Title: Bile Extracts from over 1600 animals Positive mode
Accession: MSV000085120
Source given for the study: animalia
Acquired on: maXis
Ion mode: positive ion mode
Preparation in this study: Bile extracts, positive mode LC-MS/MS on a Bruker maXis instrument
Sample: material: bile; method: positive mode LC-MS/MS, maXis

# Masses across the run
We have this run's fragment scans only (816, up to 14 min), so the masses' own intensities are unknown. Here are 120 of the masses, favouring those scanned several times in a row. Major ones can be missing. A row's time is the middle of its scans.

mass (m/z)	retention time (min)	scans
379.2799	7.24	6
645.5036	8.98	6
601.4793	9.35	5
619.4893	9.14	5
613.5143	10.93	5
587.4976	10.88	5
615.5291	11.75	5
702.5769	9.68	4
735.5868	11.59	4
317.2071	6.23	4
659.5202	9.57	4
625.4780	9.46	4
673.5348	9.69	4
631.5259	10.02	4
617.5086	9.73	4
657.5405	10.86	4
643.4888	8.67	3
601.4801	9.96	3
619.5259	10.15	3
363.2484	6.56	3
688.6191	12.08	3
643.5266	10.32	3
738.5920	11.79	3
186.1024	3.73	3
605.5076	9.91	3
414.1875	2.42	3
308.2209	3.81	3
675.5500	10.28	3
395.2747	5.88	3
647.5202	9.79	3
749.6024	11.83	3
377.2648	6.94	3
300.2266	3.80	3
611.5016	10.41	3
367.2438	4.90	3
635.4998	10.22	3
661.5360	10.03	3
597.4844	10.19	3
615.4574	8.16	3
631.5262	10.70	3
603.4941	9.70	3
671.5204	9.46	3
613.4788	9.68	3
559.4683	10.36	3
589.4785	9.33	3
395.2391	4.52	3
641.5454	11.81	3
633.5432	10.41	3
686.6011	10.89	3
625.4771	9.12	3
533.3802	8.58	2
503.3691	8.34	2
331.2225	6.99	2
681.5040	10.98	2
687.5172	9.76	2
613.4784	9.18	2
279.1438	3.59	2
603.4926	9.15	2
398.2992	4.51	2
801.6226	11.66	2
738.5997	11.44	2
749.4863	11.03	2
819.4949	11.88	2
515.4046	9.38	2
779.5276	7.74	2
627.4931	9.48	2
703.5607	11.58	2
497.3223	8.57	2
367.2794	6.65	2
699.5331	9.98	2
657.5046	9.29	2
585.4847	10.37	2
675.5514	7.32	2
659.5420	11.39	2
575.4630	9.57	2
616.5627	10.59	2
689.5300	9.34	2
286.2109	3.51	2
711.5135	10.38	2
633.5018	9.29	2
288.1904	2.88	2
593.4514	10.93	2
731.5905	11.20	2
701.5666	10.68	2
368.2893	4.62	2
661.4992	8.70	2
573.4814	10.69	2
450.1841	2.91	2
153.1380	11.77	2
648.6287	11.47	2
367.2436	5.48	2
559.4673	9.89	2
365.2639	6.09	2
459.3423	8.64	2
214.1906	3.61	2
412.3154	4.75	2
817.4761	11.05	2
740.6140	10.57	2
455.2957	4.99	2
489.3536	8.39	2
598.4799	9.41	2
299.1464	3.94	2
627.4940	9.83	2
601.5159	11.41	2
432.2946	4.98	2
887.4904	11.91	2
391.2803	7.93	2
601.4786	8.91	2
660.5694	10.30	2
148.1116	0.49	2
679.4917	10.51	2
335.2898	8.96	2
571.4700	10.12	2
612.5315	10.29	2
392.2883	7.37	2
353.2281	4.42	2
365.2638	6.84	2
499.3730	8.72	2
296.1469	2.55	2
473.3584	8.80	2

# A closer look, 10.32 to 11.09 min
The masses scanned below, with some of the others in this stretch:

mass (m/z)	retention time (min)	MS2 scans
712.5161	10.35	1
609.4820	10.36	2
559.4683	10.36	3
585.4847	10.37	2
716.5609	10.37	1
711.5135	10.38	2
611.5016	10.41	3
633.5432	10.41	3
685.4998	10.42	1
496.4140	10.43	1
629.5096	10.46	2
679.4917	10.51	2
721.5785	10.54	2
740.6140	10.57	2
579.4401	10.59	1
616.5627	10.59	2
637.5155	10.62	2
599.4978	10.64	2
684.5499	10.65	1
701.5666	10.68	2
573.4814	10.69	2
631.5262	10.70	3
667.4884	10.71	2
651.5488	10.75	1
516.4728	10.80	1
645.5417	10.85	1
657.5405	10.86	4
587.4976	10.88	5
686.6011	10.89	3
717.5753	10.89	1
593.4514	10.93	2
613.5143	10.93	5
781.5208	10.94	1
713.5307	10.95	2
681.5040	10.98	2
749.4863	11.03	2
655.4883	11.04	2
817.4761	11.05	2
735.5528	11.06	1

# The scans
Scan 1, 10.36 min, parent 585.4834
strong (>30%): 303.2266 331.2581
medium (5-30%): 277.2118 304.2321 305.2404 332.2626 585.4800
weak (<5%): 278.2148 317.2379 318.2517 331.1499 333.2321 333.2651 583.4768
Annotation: Ion C36H66NaO4+, likely [M+Na]+ of C36H66O4; structure open. (p = 0.96).
Possible structures for C36H66O4 [M+Na]+ (probability):
- 8-[(11Z,14Z)-icosa-11,14-dienoyl]oxyhexadecanoic acid, CCCCCC=CCC=CCCCCCCCCCC(=O)OC(CCCCCCCC)CCCCCCC(=O)O (0.07)
- 10-[(11Z,14Z)-icosa-11,14-dienoyl]oxyhexadecanoic acid, CCCCCC=CCC=CCCCCCCCCCC(=O)OC(CCCCCC)CCCCCCCCC(=O)O (0.05)
- [(Z)-octadec-9-enoyl] (Z)-octadec-9-eneperoxoate, CCCCCCCCC=CCCCCCCCC(=O)OOC(=O)CCCCCCCC=CCCCCCCCC (0.05)
- 9-[(11Z,14Z)-icosa-11,14-dienoyl]oxyhexadecanoic acid, CCCCCC=CCC=CCCCCCCCCCC(=O)OC(CCCCCCC)CCCCCCCC(=O)O (0.04)
- something else (0.79)
Peaks:
- 277.2118 C16H30NaO2+
- 303.2266 C18H32NaO2+
- 331.2581 C20H36NaO2+

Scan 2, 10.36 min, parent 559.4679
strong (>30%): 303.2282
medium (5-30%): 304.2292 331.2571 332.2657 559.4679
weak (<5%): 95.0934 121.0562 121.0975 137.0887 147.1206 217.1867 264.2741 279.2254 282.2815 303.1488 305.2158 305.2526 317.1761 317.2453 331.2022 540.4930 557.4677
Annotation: Formula candidates: C31H63N2O6+ 0.18. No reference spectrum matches.

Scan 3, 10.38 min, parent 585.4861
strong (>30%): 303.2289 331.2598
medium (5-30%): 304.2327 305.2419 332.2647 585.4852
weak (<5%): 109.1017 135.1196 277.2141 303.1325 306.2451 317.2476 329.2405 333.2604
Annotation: Ion C36H66NaO4+, likely [M+Na]+ of C36H66O4; structure open. (p = 0.96).
Possible structures for C36H66O4 [M+Na]+ (probability):
- 8-[(11Z,14Z)-icosa-11,14-dienoyl]oxyhexadecanoic acid, CCCCCC=CCC=CCCCCCCCCCC(=O)OC(CCCCCCCC)CCCCCCC(=O)O (0.07)
- 10-[(11Z,14Z)-icosa-11,14-dienoyl]oxyhexadecanoic acid, CCCCCC=CCC=CCCCCCCCCCC(=O)OC(CCCCCC)CCCCCCCCC(=O)O (0.05)
- [(Z)-octadec-9-enoyl] (Z)-octadec-9-eneperoxoate, CCCCCCCCC=CCCCCCCCC(=O)OOC(=O)CCCCCCCC=CCCCCCCCC (0.05)
- 9-[(11Z,14Z)-icosa-11,14-dienoyl]oxyhexadecanoic acid, CCCCCC=CCC=CCCCCCCCCCC(=O)OC(CCCCCCC)CCCCCCCC(=O)O (0.04)
- something else (0.79)
Peaks:
- 305.2419 C18H34NaO2+
- 585.4852 C36H66NaO4+ precursor

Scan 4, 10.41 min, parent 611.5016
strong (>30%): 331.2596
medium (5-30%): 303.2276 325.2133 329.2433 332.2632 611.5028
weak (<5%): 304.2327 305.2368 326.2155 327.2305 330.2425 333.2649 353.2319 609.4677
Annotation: Ion formula probably C38H68NaO4+. Another ion of the same compound would help confirm this. (p = 0.62).
Peaks:
- 303.2276 C18H32NaO2+
- 329.2433 C20H34NaO2+
- 611.5028 C38H68NaO4+ precursor

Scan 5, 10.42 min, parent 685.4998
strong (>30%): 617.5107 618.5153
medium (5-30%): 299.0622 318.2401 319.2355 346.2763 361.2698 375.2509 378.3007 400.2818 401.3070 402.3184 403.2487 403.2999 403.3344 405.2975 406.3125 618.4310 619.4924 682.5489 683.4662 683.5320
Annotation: Reads as inorganic or metal-containing ion. A better scan would help confirm this. (p = 0.78)

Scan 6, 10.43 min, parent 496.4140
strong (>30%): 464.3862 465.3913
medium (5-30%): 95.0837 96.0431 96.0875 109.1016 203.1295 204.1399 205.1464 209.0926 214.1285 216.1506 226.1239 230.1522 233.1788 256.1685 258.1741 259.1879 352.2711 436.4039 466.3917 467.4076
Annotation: Neutral losses: CH4O to 464.3862. By mass alone: 109.1016 C8H13+. No confident formula. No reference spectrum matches.

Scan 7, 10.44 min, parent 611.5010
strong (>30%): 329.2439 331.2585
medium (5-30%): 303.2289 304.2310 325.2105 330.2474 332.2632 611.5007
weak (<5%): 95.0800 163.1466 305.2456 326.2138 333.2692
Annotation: Ion formula probably C38H68NaO4+. Another ion of the same compound would help confirm this. (p = 0.64).
Peaks:
- 325.2105 C20H30NaO2+
- 331.2585 C20H36NaO2+
- 611.5007 C38H68NaO4+ precursor

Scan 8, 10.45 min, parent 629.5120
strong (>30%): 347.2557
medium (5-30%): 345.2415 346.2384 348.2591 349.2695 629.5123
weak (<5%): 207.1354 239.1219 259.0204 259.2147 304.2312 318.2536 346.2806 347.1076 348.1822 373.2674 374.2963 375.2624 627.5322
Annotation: Ion formula probably C38H70NaO5+. (p = 0.70).
Peaks:
- 349.2695 C20H38NaO3+
- 629.5123 C38H70NaO5+ precursor

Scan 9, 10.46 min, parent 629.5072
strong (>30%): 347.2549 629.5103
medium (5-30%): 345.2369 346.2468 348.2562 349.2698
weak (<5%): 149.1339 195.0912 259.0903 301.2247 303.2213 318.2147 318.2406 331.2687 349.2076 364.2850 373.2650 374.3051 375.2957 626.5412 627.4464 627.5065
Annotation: Ion formula probably C38H70NaO5+. (p = 0.70).
Peaks:
- 345.2369 C20H34NaO3+
- 629.5103 C38H70NaO5+ precursor

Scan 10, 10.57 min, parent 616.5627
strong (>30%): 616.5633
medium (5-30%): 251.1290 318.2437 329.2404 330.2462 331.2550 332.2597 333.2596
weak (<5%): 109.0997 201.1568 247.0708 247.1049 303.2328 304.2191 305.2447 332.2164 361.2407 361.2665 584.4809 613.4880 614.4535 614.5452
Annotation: Ion formula probably C40H74NO3+. A better scan would help confirm this.

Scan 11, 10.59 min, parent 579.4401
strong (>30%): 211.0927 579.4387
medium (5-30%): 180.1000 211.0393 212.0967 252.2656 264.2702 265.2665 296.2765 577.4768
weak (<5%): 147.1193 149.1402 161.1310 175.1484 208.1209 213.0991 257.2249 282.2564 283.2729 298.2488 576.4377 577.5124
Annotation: Ion C36H60NaO4+, likely [M+Na]+ of C36H60O4; structure open. (p = 0.76). Class: Steroids and steroid derivatives. A better scan would help confirm this.
Possible structures for C36H60O4 [M+Na]+ (probability):
- CC(C)CCCC(C)C1CCC2C3CC=C4CC(OC(=O)CCCCCCCC(=O)O)CCC4(C)C3CCC12C (0.33)
- COC(=O)CC(CC(C)C)C(=O)OC1CCC2(C)C(=CCC3C2CCC2(C)C(C(C)CCCC(C)C)CCC32)C1 (0.05)
- something else (0.62)
Peaks:
- 211.0927 C9H16NaO4+
- 579.4387 C36H60NaO4+ precursor

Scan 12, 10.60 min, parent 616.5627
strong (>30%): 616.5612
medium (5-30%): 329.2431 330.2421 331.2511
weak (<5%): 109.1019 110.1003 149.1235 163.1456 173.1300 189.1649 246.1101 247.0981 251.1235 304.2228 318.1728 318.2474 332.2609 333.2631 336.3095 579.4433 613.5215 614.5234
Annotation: Tentatively the lipid Cer 40:4;O2 (C40H73NO3, [M+H]+). A better scan would help confirm this. (p = 0.66).
Peaks:
- 109.1019 C8H13+
- 189.1649 C14H21+
- 330.2421 C21H32NO2+
- 332.2609 C21H34NO2+
- 616.5612 C40H74NO3+ precursor

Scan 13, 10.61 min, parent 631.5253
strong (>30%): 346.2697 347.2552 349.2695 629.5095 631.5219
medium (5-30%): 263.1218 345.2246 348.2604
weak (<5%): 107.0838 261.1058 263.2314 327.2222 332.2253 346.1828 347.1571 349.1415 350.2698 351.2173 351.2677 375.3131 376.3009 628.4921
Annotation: Reads as inorganic or metal-containing ion. A better scan would help confirm this. (p = 0.68)

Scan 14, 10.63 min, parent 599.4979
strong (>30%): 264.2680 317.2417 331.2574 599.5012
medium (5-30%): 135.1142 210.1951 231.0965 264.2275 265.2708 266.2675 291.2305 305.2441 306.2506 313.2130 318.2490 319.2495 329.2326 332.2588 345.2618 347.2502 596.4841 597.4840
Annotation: Ion C37H68NaO4+, likely [M+Na]+ of C37H68O4; structure open. A better scan would help confirm this. (p = 0.84).
Possible structures for C37H68O4 [M+Na]+ (probability):
- 8-[(Z)-octadec-9-enoyl]oxynonadec-9-enoic acid, CCCCCCCCC=CCCCCCCCC(=O)OC(C=CCCCCCCCCC)CCCCCCC(=O)O (0.16)
- methyl (Z,12R)-12-[(Z)-octadec-9-enoyl]oxyoctadec-9-enoate, CCCCCCCCC=CCCCCCCCC(=O)OC(CC=CCCCCCCCC(=O)OC)CCCCCC (0.07)
- 9-[(9Z,12Z)-nonadeca-9,12-dienoyl]oxyoctadecanoic acid, CCCCCCC=CCC=CCCCCCCCC(=O)OC(CCCCCCCCC)CCCCCCCC(=O)O (0.04)
- something else (0.73)
Peaks:
- 231.0965 C12H16NaO3+
- 317.2417 C19H34NaO2+
- 331.2574 C20H36NaO2+
- 599.5012 C37H68NaO4+ precursor

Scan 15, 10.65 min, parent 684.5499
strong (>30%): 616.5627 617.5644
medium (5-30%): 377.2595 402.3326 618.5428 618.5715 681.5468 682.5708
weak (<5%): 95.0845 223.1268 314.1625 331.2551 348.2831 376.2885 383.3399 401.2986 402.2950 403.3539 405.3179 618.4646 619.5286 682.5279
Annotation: Reads as inorganic or metal-containing ion. (p = 0.80)

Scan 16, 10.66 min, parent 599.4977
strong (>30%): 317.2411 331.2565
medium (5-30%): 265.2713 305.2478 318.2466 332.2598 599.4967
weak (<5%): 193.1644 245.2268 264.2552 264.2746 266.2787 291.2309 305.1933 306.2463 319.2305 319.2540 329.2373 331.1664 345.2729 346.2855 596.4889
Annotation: Ion formula probably C37H68NaO4+. A better scan would help confirm this. Much of the strong signal is not assigned to this ion.

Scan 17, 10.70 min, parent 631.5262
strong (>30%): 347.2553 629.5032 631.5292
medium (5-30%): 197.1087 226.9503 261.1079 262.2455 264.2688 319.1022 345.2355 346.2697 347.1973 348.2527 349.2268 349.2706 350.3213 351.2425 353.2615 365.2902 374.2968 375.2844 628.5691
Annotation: Reads as inorganic or metal-containing ion. A better scan would help confirm this. (p = 0.73)

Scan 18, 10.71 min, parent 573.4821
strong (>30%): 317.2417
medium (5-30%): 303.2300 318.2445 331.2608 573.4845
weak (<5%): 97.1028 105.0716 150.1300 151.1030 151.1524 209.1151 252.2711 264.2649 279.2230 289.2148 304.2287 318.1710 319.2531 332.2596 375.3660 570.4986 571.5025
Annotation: Ion formula probably C35H66NaO4+. A better scan would help confirm this. (p = 0.72).
Peaks:
- 317.2417 C19H34NaO2+
- 331.2608 C20H36NaO2+
- 573.4845 C35H66NaO4+ precursor

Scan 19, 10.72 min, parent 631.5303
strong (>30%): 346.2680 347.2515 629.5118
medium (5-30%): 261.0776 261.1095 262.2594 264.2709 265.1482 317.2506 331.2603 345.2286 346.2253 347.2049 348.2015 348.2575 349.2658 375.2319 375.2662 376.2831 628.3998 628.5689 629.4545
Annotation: Reads as inorganic or metal-containing ion. A better scan would help confirm this. (p = 0.76)

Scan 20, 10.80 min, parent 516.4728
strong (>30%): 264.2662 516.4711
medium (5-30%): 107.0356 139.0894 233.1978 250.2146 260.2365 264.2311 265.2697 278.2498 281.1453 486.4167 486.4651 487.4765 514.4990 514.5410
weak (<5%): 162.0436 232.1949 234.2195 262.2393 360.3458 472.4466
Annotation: Tentatively the lipid Cer 34:3;O2 (C34H63NO3, [M+H-H2O]+). A better scan would help confirm this. (p = 0.54).
Peaks:
- 234.2195 C16H28N+
- 250.2146 C16H28NO+
- 260.2365 C18H30N+
- 264.2311 C17H30NO+
- 264.2662 C18H34N+
- 278.2498 C18H32NO+
- 472.4466 C32H58NO+ (C2H4O lost)
- 486.4651 C33H60NO+ (CH2O lost)
- 516.4711 C34H62NO2+ precursor

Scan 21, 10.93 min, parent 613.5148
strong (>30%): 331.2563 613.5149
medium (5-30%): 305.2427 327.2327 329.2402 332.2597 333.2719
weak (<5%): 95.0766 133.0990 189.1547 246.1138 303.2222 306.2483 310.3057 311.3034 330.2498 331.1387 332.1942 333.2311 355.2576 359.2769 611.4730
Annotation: Formula candidates: C35H69N2O6+ 0.11. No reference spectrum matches.

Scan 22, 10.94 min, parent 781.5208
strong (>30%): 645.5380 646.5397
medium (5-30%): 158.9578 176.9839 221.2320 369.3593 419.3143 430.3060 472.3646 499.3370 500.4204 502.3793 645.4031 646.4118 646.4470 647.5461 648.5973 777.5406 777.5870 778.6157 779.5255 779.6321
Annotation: Ion formula C42H79KO8P+; adduct and structure open. Another ion of the same compound would help confirm this. (p = 0.92).
Peaks:
- 419.3143 C26H43O4+

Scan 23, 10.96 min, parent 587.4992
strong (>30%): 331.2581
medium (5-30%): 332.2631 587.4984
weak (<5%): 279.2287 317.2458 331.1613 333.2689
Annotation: Formula candidates: C33H67N2O6+ 0.31. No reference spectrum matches.

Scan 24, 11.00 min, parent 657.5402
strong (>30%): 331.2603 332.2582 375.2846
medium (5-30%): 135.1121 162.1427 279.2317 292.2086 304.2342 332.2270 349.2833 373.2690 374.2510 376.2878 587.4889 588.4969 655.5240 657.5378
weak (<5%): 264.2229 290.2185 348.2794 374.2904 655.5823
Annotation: Formula candidates: C37H73N2O7+ 0.17. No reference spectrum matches.

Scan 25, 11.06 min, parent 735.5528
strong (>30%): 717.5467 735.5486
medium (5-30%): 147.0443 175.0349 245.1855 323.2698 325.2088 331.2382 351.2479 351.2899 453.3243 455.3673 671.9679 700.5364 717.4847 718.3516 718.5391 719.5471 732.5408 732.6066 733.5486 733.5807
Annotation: Ion formula probably C45H76NaO6+.
Peaks:
- 147.0443 C9H7O2+
- 175.0349 C8H8NaO3+
- 245.1855 C15H26NaO+
- 351.2479 C19H36NaO4+
- 351.2899 C22H39O3+
- 453.3243 C26H45O6+
- 717.5467 C45H74NaO5+ (H2O lost)
- 735.5486 C45H76NaO6+ precursor

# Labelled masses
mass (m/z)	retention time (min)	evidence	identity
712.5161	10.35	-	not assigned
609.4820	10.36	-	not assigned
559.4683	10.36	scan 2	not assigned
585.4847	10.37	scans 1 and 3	probably C36H66O4 [M+Na]+
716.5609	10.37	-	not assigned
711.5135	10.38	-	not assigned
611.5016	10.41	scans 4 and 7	tentatively C38H68NaO4+
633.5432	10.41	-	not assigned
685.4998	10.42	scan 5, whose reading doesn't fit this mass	not assigned
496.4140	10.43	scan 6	not assigned
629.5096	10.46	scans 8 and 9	tentatively C38H70NaO5+
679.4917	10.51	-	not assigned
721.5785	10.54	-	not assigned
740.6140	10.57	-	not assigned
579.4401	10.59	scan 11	probably C36H60O4 [M+Na]+
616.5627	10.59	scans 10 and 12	tentatively Cer 40:4;O2, C40H73NO3 [M+H]+
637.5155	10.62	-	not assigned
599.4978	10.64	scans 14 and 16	probably C37H68O4 [M+Na]+
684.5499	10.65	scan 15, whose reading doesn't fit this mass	not assigned
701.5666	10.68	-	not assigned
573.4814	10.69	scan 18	tentatively C35H66NaO4+
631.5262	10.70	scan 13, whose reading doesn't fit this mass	not assigned
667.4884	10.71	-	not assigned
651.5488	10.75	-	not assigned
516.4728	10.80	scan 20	tentatively Cer 34:3;O2, C34H63NO3 [M+H-H2O]+
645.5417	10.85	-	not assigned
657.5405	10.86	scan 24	not assigned
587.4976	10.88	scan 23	not assigned
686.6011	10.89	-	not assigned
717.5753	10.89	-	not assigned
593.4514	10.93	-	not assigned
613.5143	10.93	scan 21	not assigned
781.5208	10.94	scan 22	probably C42H79KO8P+
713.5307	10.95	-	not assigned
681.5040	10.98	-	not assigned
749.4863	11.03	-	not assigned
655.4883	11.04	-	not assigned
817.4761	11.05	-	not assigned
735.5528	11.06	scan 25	tentatively C45H76NaO6+